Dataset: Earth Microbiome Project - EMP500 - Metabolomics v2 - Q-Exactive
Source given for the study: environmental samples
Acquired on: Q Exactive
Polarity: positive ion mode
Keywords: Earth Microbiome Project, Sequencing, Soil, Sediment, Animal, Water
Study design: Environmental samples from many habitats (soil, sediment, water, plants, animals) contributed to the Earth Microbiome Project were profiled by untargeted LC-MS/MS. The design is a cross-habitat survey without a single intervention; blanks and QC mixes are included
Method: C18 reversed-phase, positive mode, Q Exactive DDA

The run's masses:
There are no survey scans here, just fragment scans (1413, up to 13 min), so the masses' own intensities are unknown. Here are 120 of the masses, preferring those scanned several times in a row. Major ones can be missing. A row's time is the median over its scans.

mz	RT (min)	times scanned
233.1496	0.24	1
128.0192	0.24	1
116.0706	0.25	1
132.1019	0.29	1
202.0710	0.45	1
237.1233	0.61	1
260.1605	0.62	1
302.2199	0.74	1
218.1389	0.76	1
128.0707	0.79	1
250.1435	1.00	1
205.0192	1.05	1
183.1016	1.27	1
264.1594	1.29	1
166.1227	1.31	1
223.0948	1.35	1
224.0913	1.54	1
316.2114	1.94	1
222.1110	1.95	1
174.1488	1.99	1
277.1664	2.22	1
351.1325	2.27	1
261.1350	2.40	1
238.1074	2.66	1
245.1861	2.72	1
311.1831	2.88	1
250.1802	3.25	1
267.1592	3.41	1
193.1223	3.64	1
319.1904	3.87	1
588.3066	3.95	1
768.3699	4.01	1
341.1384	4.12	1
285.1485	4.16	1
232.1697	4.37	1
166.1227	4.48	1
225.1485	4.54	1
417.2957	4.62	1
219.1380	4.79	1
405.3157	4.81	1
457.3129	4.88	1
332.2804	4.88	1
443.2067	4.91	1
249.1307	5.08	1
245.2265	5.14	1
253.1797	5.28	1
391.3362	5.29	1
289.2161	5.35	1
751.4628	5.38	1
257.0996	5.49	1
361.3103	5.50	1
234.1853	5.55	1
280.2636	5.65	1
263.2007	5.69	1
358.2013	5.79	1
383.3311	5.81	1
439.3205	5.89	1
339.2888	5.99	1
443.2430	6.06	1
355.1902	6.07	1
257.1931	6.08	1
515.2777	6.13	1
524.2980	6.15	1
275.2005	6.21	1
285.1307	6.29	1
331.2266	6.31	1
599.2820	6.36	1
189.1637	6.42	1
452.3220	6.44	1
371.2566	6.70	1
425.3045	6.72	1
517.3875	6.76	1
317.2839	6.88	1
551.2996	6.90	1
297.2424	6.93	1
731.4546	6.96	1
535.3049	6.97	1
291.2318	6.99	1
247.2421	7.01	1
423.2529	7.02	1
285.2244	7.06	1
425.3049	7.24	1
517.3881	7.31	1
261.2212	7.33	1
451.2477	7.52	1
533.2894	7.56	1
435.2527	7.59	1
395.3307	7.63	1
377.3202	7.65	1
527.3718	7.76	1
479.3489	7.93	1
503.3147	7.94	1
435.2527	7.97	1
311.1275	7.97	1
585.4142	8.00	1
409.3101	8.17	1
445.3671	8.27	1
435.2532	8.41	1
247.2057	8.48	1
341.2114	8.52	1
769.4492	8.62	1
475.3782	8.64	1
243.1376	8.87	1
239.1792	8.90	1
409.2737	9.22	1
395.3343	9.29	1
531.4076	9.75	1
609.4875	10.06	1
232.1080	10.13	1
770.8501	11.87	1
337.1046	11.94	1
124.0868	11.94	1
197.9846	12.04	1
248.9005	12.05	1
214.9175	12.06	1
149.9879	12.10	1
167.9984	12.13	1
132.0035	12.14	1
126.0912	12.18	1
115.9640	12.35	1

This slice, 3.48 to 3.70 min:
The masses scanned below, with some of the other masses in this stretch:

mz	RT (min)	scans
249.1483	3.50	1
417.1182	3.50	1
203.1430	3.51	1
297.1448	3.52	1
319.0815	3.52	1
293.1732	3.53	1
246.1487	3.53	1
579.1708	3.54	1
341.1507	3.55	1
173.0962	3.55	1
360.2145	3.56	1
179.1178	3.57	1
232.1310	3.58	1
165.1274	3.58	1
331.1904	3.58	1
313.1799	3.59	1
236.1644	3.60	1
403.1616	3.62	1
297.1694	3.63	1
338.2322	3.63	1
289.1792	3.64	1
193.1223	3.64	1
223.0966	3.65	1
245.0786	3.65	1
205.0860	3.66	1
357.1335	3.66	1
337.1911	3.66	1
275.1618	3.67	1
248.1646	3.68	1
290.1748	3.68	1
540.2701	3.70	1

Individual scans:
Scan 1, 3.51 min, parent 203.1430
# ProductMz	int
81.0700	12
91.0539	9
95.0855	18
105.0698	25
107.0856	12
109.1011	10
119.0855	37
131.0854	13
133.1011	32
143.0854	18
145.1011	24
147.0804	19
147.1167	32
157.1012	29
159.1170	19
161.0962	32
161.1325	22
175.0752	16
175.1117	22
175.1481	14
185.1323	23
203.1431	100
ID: Composition C14H19O+; not identified further. (p = 1.00).
Assigned peaks: 81.0700: C6H9+ | 91.0539: C7H7+ | 95.0855: C7H11+ | 105.0698: C8H9+ loss of C6H10O | 107.0856: C8H11+ loss of C6H8O | 109.1011: C8H13+ loss of C6H6O | 119.0855: C9H11+ loss of C5H8O | 131.0854: C10H11+ loss of C4H8O | 143.0854: C11H11+ loss of C3H8O | 147.0804: C10H11O+ loss of C4H8 | 157.1012: C12H13+ loss of C2H6O | 161.0962: C11H13O+ loss of C3H6 | 161.1325: C12H17+ loss of C2H2O | 175.1117: C12H15O+ loss of C2H4 | 175.1481: C13H19+ loss of CO | 185.1323: C14H17+ loss of H2O | 203.1431: C14H19O+ precursor

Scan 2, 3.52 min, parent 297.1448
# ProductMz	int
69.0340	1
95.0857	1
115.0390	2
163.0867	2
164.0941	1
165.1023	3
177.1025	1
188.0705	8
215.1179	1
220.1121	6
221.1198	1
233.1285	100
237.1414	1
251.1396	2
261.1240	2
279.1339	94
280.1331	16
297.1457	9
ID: Likely formula C14H20N2O5 ([M+H]+, ion C14H21N2O5+). (p = 0.91).
Assigned peaks: 188.0705: C11H10NO2+ | 233.1285: C13H17N2O2+ loss of CH2O2 + H2O | 279.1339: C14H19N2O4+ loss of H2O | 297.1457: C14H21N2O5+ precursor

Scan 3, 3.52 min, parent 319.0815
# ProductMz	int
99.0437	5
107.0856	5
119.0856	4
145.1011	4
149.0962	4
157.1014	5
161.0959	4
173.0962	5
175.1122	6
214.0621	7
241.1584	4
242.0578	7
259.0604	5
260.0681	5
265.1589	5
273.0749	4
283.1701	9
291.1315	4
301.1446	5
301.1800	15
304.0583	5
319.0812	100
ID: Likely formula C16H14O7 ([M+H]+, ion C16H15O7+). This scan alone may not settle the call. (p = 0.87).
Assigned peaks: 99.0437: C5H7O2+ | 107.0856: C8H11+ | 119.0856: C9H11+ | 157.1014: C12H13+ | 173.0962: C12H13O+ | 214.0621: C13H10O3+• | 242.0578: C14H10O4+• | 259.0604: C14H11O5+ loss of C2H4O2 | 260.0681: C14H12O5+• | 273.0749: C15H13O5+ loss of CH2O2 | 304.0583: C15H12O7+• | 319.0812: C16H15O7+ precursor

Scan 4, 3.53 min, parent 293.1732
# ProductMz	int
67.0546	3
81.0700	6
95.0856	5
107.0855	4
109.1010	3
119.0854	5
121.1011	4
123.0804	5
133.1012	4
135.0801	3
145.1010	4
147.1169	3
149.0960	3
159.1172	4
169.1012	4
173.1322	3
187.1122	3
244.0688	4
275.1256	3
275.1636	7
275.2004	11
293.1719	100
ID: Mass differences fit H2O to 275.1636. Fragments with one fitting formula: 173.1322 C13H17+, 149.0960 C10H13O+, 135.0801 C9H11O+, 123.0804 C8H11O+, 119.0854 C9H11+, 109.1010 C8H13+, 107.0855 C8H11+, 95.0856 C7H11+, 81.0700 C6H9+, 67.0546 C5H7+. Formula: undetermined. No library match.

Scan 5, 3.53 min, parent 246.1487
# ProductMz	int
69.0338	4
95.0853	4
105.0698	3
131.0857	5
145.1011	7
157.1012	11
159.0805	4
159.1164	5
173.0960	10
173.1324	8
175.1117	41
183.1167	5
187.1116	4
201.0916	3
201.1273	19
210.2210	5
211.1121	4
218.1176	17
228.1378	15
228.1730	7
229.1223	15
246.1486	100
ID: Composition C15H20NO2+; not identified further. (p = 0.95).
Assigned peaks: 69.0338: C4H5O+ | 95.0853: C7H11+ | 105.0698: C8H9+ | 131.0857: C10H11+ | 157.1012: C12H13+ loss of C3H7NO2 | 159.0805: C11H11O+ loss of C4H9NO | 173.0960: C12H13O+ loss of C3H7NO | 173.1324: C13H17+ loss of C2H3NO2 | 175.1117: C12H15O+ loss of C3H5NO | 183.1167: C14H15+ loss of CH5NO2 | 187.1116: C13H15O+ loss of C2H5NO | 201.0916: C13H13O2+ loss of C2H7N | 201.1273: C14H17O+ loss of CH3NO | 211.1121: C15H15O+ loss of H2O + NH3 | 218.1176: C13H16NO2+ loss of C2H4 | 228.1378: C15H18NO+ loss of H2O | 229.1223: C15H17O2+ loss of NH3 | 246.1486: C15H20NO2+ precursor

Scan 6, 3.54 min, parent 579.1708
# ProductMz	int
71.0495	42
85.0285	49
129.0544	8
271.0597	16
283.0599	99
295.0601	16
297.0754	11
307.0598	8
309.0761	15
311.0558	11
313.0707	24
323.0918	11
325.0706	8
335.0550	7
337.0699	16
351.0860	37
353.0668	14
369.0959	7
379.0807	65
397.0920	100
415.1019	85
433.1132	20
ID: [M+H]+ of C27H30O14; a weak lead is isovitexin 2''-O-rhamnoside, CC1OC(OC2C(c3c(O)cc4oc(-c5ccc(O)cc5)cc(=O)c4c3O)OC(CO)C(O)C2O)C(O)C(O)C1O or something close to it. (p = 0.69).
Assigned peaks: 71.0495: C4H7O+ | 85.0285: C4H5O2+ | 129.0544: C6H9O3+ | 271.0597: C15H11O5+ | 283.0599: C16H11O5+ | 295.0601: C17H11O5+ | 297.0754: C17H13O5+ | 307.0598: C18H11O5+ | 309.0761: C18H13O5+ | 311.0558: C17H11O6+ | 313.0707: C17H13O6+ | 323.0918: C19H15O5+ | 325.0706: C18H13O6+ | 337.0699: C19H13O6+ | 351.0860: C20H15O6+ | 369.0959: C20H17O7+ | 397.0920: C21H17O8+ | 415.1019: C21H19O9+ | 433.1132: C21H21O10+

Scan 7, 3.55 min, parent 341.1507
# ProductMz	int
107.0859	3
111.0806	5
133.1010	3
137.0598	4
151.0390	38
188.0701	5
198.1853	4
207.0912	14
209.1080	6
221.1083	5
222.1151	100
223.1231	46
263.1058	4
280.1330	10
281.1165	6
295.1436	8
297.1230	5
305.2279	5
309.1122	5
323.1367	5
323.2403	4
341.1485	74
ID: Tentative formulas, best first: C14H26N2NaO4S+ 0.08. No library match.

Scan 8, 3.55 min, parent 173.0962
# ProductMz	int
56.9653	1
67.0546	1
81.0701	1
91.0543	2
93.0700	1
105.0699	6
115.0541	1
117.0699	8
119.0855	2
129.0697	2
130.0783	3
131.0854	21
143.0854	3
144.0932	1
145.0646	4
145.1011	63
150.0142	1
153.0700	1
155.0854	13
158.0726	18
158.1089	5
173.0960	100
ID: Composition C12H13O+; not identified further. (p = 0.99).
Assigned peaks: 105.0699: C8H9+ loss of C4H4O | 117.0699: C9H9+ loss of C3H4O | 131.0854: C10H11+ loss of C2H2O | 143.0854: C11H11+ loss of CH2O | 145.0646: C10H9O+ loss of C2H4 | 155.0854: C12H11+ loss of H2O | 158.0726: C11H10O+• | 173.0960: C12H13O+ precursor

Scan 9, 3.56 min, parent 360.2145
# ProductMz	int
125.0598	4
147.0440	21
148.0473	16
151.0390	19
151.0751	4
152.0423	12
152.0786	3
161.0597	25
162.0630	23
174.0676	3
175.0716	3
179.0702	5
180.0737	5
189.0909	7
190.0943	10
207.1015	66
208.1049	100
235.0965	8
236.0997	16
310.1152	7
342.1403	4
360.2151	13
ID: Composition C19H31NNaO4+; not identified further. This ion alone may not settle the call.

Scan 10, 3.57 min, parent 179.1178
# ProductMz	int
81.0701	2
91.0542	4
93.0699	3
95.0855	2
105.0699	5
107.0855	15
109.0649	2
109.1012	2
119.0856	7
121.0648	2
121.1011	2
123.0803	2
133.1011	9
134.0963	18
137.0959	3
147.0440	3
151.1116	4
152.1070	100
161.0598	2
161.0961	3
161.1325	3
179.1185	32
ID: Tentative: Bupicomide (C10H14N2O, [M+H]+), CCCCc1ccc(C(N)=O)nc1, or a close isomer. Compound class: Pyridines and derivatives.
Assigned peaks: 91.0542: C7H7+ loss of C3H8N2O | 93.0699: C7H9+ loss of C3H6N2O | 107.0855: C8H11+ loss of C2H4N2O | 134.0963: C9H12N+ loss of CH3NO | 152.1070: C9H14NO+ loss of HCN | 179.1185: C10H15N2O+ precursor

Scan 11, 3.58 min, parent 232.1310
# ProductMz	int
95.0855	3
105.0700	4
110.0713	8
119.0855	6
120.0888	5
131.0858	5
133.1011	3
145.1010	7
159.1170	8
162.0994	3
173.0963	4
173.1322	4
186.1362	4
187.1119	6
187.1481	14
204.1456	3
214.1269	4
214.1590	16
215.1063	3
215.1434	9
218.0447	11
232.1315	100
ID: Best ion formula, uncertain: C12H19NNaO2+. This ion alone may not settle the call.

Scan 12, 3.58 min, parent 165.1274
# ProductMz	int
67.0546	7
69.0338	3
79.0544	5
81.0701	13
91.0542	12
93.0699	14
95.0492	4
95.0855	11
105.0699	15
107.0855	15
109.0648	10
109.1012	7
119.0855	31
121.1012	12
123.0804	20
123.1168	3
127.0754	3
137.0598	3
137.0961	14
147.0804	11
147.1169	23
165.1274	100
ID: Composition C11H17O+; not identified further. (p = 1.00).
Assigned peaks: 67.0546: C5H7+ loss of C6H10O | 69.0338: C4H5O+ loss of C7H12 | 79.0544: C6H7+ loss of C5H10O | 81.0701: C6H9+ loss of C5H8O | 91.0542: C7H7+ loss of C4H10O | 93.0699: C7H9+ loss of C4H8O | 95.0492: C6H7O+ loss of C5H10 | 95.0855: C7H11+ loss of C4H6O | 105.0699: C8H9+ loss of C3H8O | 107.0855: C8H11+ loss of C3H6O | 109.0648: C7H9O+ loss of C4H8 | 109.1012: C8H13+ loss of C3H4O | 119.0855: C9H11+ loss of C2H6O | 123.0804: C8H11O+ loss of C3H6 | 123.1168: C9H15+ loss of C2H2O | 137.0961: C9H13O+ loss of C2H4 | 165.1274: C11H17O+ precursor

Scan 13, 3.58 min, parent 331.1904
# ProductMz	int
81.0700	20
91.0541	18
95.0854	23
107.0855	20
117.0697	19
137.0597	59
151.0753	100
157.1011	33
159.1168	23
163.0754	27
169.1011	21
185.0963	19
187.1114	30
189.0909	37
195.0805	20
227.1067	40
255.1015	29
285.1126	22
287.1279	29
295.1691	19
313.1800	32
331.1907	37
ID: Composition C20H27O4+; not identified further. (p = 0.99).
Assigned peaks: 81.0700: C6H9+ | 91.0541: C7H7+ | 95.0854: C7H11+ | 107.0855: C8H11+ | 117.0697: C9H9+ | 137.0597: C8H9O2+ | 151.0753: C9H11O2+ | 157.1011: C12H13+ | 163.0754: C10H11O2+ | 169.1011: C13H13+ | 185.0963: C13H13O+ | 187.1114: C13H15O+ | 189.0909: C12H13O2+ | 227.1067: C15H15O2+ | 287.1279: C17H19O4+ loss of C3H8 | 295.1691: C20H23O2+ loss of 2 H2O | 313.1800: C20H25O3+ loss of H2O | 331.1907: C20H27O4+ precursor

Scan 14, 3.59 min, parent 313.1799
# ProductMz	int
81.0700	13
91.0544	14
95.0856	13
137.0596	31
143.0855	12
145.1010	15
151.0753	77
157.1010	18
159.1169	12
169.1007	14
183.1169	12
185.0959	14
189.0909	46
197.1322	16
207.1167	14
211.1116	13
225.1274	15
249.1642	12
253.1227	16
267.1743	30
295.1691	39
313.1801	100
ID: Composition C20H25O3+; not identified further. (p = 0.99).
Assigned peaks: 81.0700: C6H9+ | 91.0544: C7H7+ | 95.0856: C7H11+ | 137.0596: C8H9O2+ | 143.0855: C11H11+ | 151.0753: C9H11O2+ | 157.1010: C12H13+ | 169.1007: C13H13+ | 183.1169: C14H15+ | 185.0959: C13H13O+ | 189.0909: C12H13O2+ | 197.1322: C15H17+ | 207.1167: C16H15+ | 211.1116: C15H15O+ | 225.1274: C16H17O+ loss of C4H8O2 | 249.1642: C19H21+ loss of CH2O2 + H2O | 253.1227: C17H17O2+ loss of C3H8O | 267.1743: C19H23O+ loss of CH2O2 | 295.1691: C20H23O2+ loss of H2O | 313.1801: C20H25O3+ precursor

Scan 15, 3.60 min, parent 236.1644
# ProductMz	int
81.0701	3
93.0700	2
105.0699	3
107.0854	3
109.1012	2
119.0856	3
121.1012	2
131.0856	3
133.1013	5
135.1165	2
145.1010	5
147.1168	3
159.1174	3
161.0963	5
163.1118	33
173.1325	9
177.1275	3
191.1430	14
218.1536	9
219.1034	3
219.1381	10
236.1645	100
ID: Composition C14H22NO2+; not identified further. (p = 0.94).
Assigned peaks: 81.0701: C6H9+ | 93.0700: C7H9+ | 105.0699: C8H9+ | 107.0854: C8H11+ | 109.1012: C8H13+ | 119.0856: C9H11+ | 131.0856: C10H11+ | 161.0963: C11H13O+ loss of C3H9NO | 163.1118: C11H15O+ loss of C3H7NO | 173.1325: C13H17+ loss of CH5NO2 | 177.1275: C12H17O+ loss of C2H5NO | 191.1430: C13H19O+ loss of CH3NO | 218.1536: C14H20NO+ loss of H2O | 219.1381: C14H19O2+ loss of NH3 | 236.1645: C14H22NO2+ precursor

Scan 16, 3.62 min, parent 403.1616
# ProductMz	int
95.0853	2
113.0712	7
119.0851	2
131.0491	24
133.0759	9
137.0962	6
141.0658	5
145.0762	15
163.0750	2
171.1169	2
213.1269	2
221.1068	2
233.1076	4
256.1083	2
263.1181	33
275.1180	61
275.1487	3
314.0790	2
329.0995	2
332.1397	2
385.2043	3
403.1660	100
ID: Fragments with one fitting formula: 145.0762 C9H9N2+, 141.0658 C6H9N2O2+, 137.0962 C9H13O+, 133.0759 C8H9N2+, 113.0712 C5H9N2O+. Tentative formulas, best first: C19H23N4O6+ 0.32. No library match.

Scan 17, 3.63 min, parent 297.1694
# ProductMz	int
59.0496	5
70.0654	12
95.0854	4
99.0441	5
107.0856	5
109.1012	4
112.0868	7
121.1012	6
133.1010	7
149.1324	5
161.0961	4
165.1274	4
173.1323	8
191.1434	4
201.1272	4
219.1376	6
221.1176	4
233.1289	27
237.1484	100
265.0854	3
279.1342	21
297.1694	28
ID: Mass differences fit C2H4O2 to 237.1484. Fragments with one fitting formula: 173.1323 C13H17+, 149.1324 C11H17+, 112.0868 C5H10N3+, 70.0654 C4H8N+. Formula: undetermined. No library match.

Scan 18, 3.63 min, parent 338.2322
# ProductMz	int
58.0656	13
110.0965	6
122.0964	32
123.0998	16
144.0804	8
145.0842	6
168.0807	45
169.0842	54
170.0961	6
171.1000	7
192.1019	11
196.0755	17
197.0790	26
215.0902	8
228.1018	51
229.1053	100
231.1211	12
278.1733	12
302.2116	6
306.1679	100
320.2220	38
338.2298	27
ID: Composition C19H32NO4+; not identified further. This scan alone may not settle the call.

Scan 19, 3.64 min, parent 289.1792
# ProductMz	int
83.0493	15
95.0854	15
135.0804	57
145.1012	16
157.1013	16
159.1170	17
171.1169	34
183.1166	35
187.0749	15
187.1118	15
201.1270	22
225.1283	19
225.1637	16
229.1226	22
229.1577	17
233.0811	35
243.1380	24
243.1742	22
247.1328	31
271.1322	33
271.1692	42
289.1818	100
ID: Best ion formula, uncertain: C18H25O3+. (p = 0.89).
Assigned peaks: 83.0493: C5H7O+ | 95.0854: C7H11+ | 135.0804: C9H11O+ | 157.1013: C12H13+ | 171.1169: C13H15+ | 183.1166: C14H15+ | 187.0749: C12H11O2+ | 187.1118: C13H15O+ | 201.1270: C14H17O+ loss of C4H8O2 | 225.1283: C16H17O+ | 225.1637: C17H21+ loss of CH2O2 + H2O | 229.1226: C15H17O2+ loss of C3H8O | 229.1577: C16H21O+ loss of C2H4O2 | 243.1380: C16H19O2+ loss of C2H6O | 243.1742: C17H23O+ loss of CH2O2 | 247.1328: C15H19O3+ loss of C3H6 | 271.1692: C18H23O2+ loss of H2O | 289.1818: C18H25O3+ precursor

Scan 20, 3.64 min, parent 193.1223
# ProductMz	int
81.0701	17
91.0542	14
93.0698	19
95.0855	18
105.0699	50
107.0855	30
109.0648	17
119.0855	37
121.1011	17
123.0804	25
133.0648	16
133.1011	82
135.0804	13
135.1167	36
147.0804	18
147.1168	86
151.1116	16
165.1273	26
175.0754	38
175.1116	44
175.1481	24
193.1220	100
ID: [M+H-H2O]+ of C12H18O3; probably Jasmonic acid, CCC=CCC1C(=O)CCC1CC(=O)O or a near isomer. (p = 0.77).
Assigned peaks: 81.0701: C6H9+ | 91.0542: C7H7+ | 93.0698: C7H9+ | 95.0855: C7H11+ loss of C5H6O2 | 105.0699: C8H9+ loss of C4H8O2 | 107.0855: C8H11+ loss of C4H6O2 | 109.0648: C7H9O+ loss of C5H8O | 119.0855: C9H11+ loss of C3H6O2 | 123.0804: C8H11O+ loss of C4H6O | 133.0648: C9H9O+ loss of C3H8O | 135.0804: C9H11O+ loss of C3H6O | 147.0804: C10H11O+ loss of C2H6O | 151.1116: C10H15O+ loss of C2H2O | 165.1273: C11H17O+ loss of CO | 175.1116: C12H15O+ loss of H2O | 193.1220: C12H17O2+ precursor
Ranked candidates for C12H18O3 [M+H-H2O]+: Jasmonic acid, CCC=CCC1C(=O)CCC1CC(=O)O: 0.22 | not listed: 0.78

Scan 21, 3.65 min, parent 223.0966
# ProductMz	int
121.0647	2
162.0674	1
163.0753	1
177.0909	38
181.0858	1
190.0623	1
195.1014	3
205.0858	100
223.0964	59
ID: Likely formula C12H14O4 ([M+H]+, ion C12H15O4+). (p = 0.98).
Assigned peaks: 177.0909: C11H13O2+ loss of CH2O2 | 205.0858: C12H13O3+ loss of H2O | 223.0964: C12H15O4+ precursor

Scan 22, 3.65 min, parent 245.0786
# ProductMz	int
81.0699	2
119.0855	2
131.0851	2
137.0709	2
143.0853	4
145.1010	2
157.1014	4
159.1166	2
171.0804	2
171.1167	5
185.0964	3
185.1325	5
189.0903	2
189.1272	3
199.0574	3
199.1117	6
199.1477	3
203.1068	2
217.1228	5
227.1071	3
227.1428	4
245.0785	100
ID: Appears at about the same time as scan 21, and together they fit one molecule, C12H14O4, as [M+H]+ there and [M+Na]+ here. Going by this scan only: Fragments with one fitting formula: 143.0853 C11H11+, 137.0709 C7H9N2O+, 131.0851 C10H11+, 119.0855 C9H11+, 81.0699 C6H9+. Formula: undetermined. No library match.

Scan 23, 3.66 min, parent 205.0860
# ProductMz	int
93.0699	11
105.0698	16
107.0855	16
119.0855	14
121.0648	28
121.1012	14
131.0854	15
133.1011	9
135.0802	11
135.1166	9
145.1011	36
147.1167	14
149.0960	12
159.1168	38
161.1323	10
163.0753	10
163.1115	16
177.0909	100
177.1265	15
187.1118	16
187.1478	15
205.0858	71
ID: Composition C12H13O3+; not identified further. (p = 0.98).
Assigned peaks: 93.0699: C7H9+ | 105.0698: C8H9+ | 107.0855: C8H11+ loss of C4H2O3 | 119.0855: C9H11+ loss of C3H2O3 | 121.0648: C8H9O+ loss of C4H4O2 | 131.0854: C10H11+ loss of C2H2O3 | 135.0802: C9H11O+ loss of C3H2O2 | 149.0960: C10H13O+ loss of C2O2 | 163.0753: C10H11O2+ loss of C2H2O | 177.0909: C11H13O2+ loss of CO | 205.0858: C12H13O3+ precursor

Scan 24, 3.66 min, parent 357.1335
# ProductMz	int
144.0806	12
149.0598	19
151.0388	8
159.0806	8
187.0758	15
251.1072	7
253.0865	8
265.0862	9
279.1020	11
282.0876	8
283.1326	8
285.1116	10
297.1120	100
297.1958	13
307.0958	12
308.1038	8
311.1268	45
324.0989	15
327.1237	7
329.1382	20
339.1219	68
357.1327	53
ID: Composition C20H21O6+; not identified further. (p = 1.00).
Assigned peaks: 149.0598: C9H9O2+ | 151.0388: C8H7O3+ | 159.0806: C11H11O+ | 187.0758: C12H11O2+ | 251.1072: C17H15O2+ | 253.0865: C16H13O3+ | 265.0862: C17H13O3+ loss of C3H8O3 | 279.1020: C18H15O3+ loss of C2H6O3 | 283.1326: C18H19O3+ loss of C2H2O3 | 285.1116: C17H17O4+ loss of C3H4O2 | 297.1120: C18H17O4+ loss of C2H4O2 | 307.0958: C19H15O4+ | 311.1268: C19H19O4+ loss of CH2O2 | 324.0989: C19H16O5+• | 329.1382: C19H21O5+ loss of CO | 339.1219: C20H19O5+ loss of H2O | 357.1327: C20H21O6+ precursor

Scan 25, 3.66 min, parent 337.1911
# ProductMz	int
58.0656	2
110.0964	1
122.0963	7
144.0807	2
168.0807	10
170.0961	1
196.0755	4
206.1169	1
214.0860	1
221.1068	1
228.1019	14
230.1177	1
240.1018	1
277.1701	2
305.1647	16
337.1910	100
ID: Composition C21H25N2O2+; not identified further. (p = 1.00). Likely class: Plumeran-type alkaloids.
Assigned peaks: 58.0656: C3H8N+ | 122.0963: C8H12N+ | 144.0807: C10H10N+ | 168.0807: C12H10N+ | 170.0961: C12H12N+ | 196.0755: C13H10NO+ | 214.0860: C13H12NO2+ | 221.1068: C15H13N2+ | 228.1019: C14H14NO2+ | 230.1177: C14H16NO2+ | 240.1018: C15H14NO2+ loss of C6H11N | 277.1701: C19H21N2+ loss of C2H4O2 | 305.1647: C20H21N2O+ loss of CH4O | 337.1910: C21H25N2O2+ precursor

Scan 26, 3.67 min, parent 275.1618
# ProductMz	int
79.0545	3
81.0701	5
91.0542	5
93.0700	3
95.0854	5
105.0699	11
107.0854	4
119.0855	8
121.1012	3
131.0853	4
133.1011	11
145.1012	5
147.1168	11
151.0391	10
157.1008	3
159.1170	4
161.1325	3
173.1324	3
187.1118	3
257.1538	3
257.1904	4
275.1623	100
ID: Likely formula C15H24O3 ([M+Na]+, ion C15H24NaO3+). This ion alone may not settle the call. (p = 0.72).
Assigned peaks: 79.0545: C6H7+ | 81.0701: C6H9+ | 91.0542: C7H7+ | 93.0700: C7H9+ | 95.0854: C7H11+ | 105.0699: C8H9+ | 107.0854: C8H11+ | 119.0855: C9H11+ | 131.0853: C10H11+ | 157.1008: C12H13+ | 161.1325: C12H17+ | 173.1324: C13H17+ | 187.1118: C13H15O+ | 275.1623: C15H24NaO3+ precursor

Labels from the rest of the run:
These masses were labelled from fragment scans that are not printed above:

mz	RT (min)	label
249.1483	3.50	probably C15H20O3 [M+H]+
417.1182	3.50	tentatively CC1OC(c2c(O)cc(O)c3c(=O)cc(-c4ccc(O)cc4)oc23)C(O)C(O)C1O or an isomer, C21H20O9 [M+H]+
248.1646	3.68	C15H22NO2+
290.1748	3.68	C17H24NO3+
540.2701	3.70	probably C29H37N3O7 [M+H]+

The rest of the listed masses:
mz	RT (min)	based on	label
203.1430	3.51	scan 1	C14H19O+
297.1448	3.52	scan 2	probably C14H20N2O5 [M+H]+
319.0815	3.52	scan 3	probably C16H14O7 [M+H]+
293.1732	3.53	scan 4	no label
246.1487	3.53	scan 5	C15H20NO2+
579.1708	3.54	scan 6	tentatively isovitexin 2''-O-rhamnoside or an isomer, C27H30O14 [M+H]+
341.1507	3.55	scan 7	no label
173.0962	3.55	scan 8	C12H13O+
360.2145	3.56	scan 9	probably C19H31NNaO4+
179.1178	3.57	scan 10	tentatively Bupicomide or an isomer, C10H14N2O [M+H]+
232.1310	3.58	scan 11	tentatively C12H19NNaO2+
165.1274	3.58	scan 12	C11H17O+
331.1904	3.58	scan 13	C20H27O4+
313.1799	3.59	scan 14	C20H25O3+
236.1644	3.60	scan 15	C14H22NO2+
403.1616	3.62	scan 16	no label
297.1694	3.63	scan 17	no label
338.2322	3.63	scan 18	probably C19H32NO4+
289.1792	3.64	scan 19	tentatively C18H25O3+
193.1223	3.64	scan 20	likely Jasmonic acid or an isomer, C12H18O3 [M+H-H2O]+
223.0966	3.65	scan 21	probably C12H14O4 [M+H]+
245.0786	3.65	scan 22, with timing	probably [M+Na]+ of the molecule that gives 223.0966 (C12H14O4)
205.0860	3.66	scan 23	C12H13O3+
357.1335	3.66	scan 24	C20H21O6+
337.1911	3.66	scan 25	C21H25N2O2+
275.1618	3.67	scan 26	probably C15H24O3 [M+Na]+

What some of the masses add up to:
- At 3.65 min, 2 masses probably come from one molecule, C12H14O4: 223.0966 [M+H]+ and 245.0786 [M+Na]+.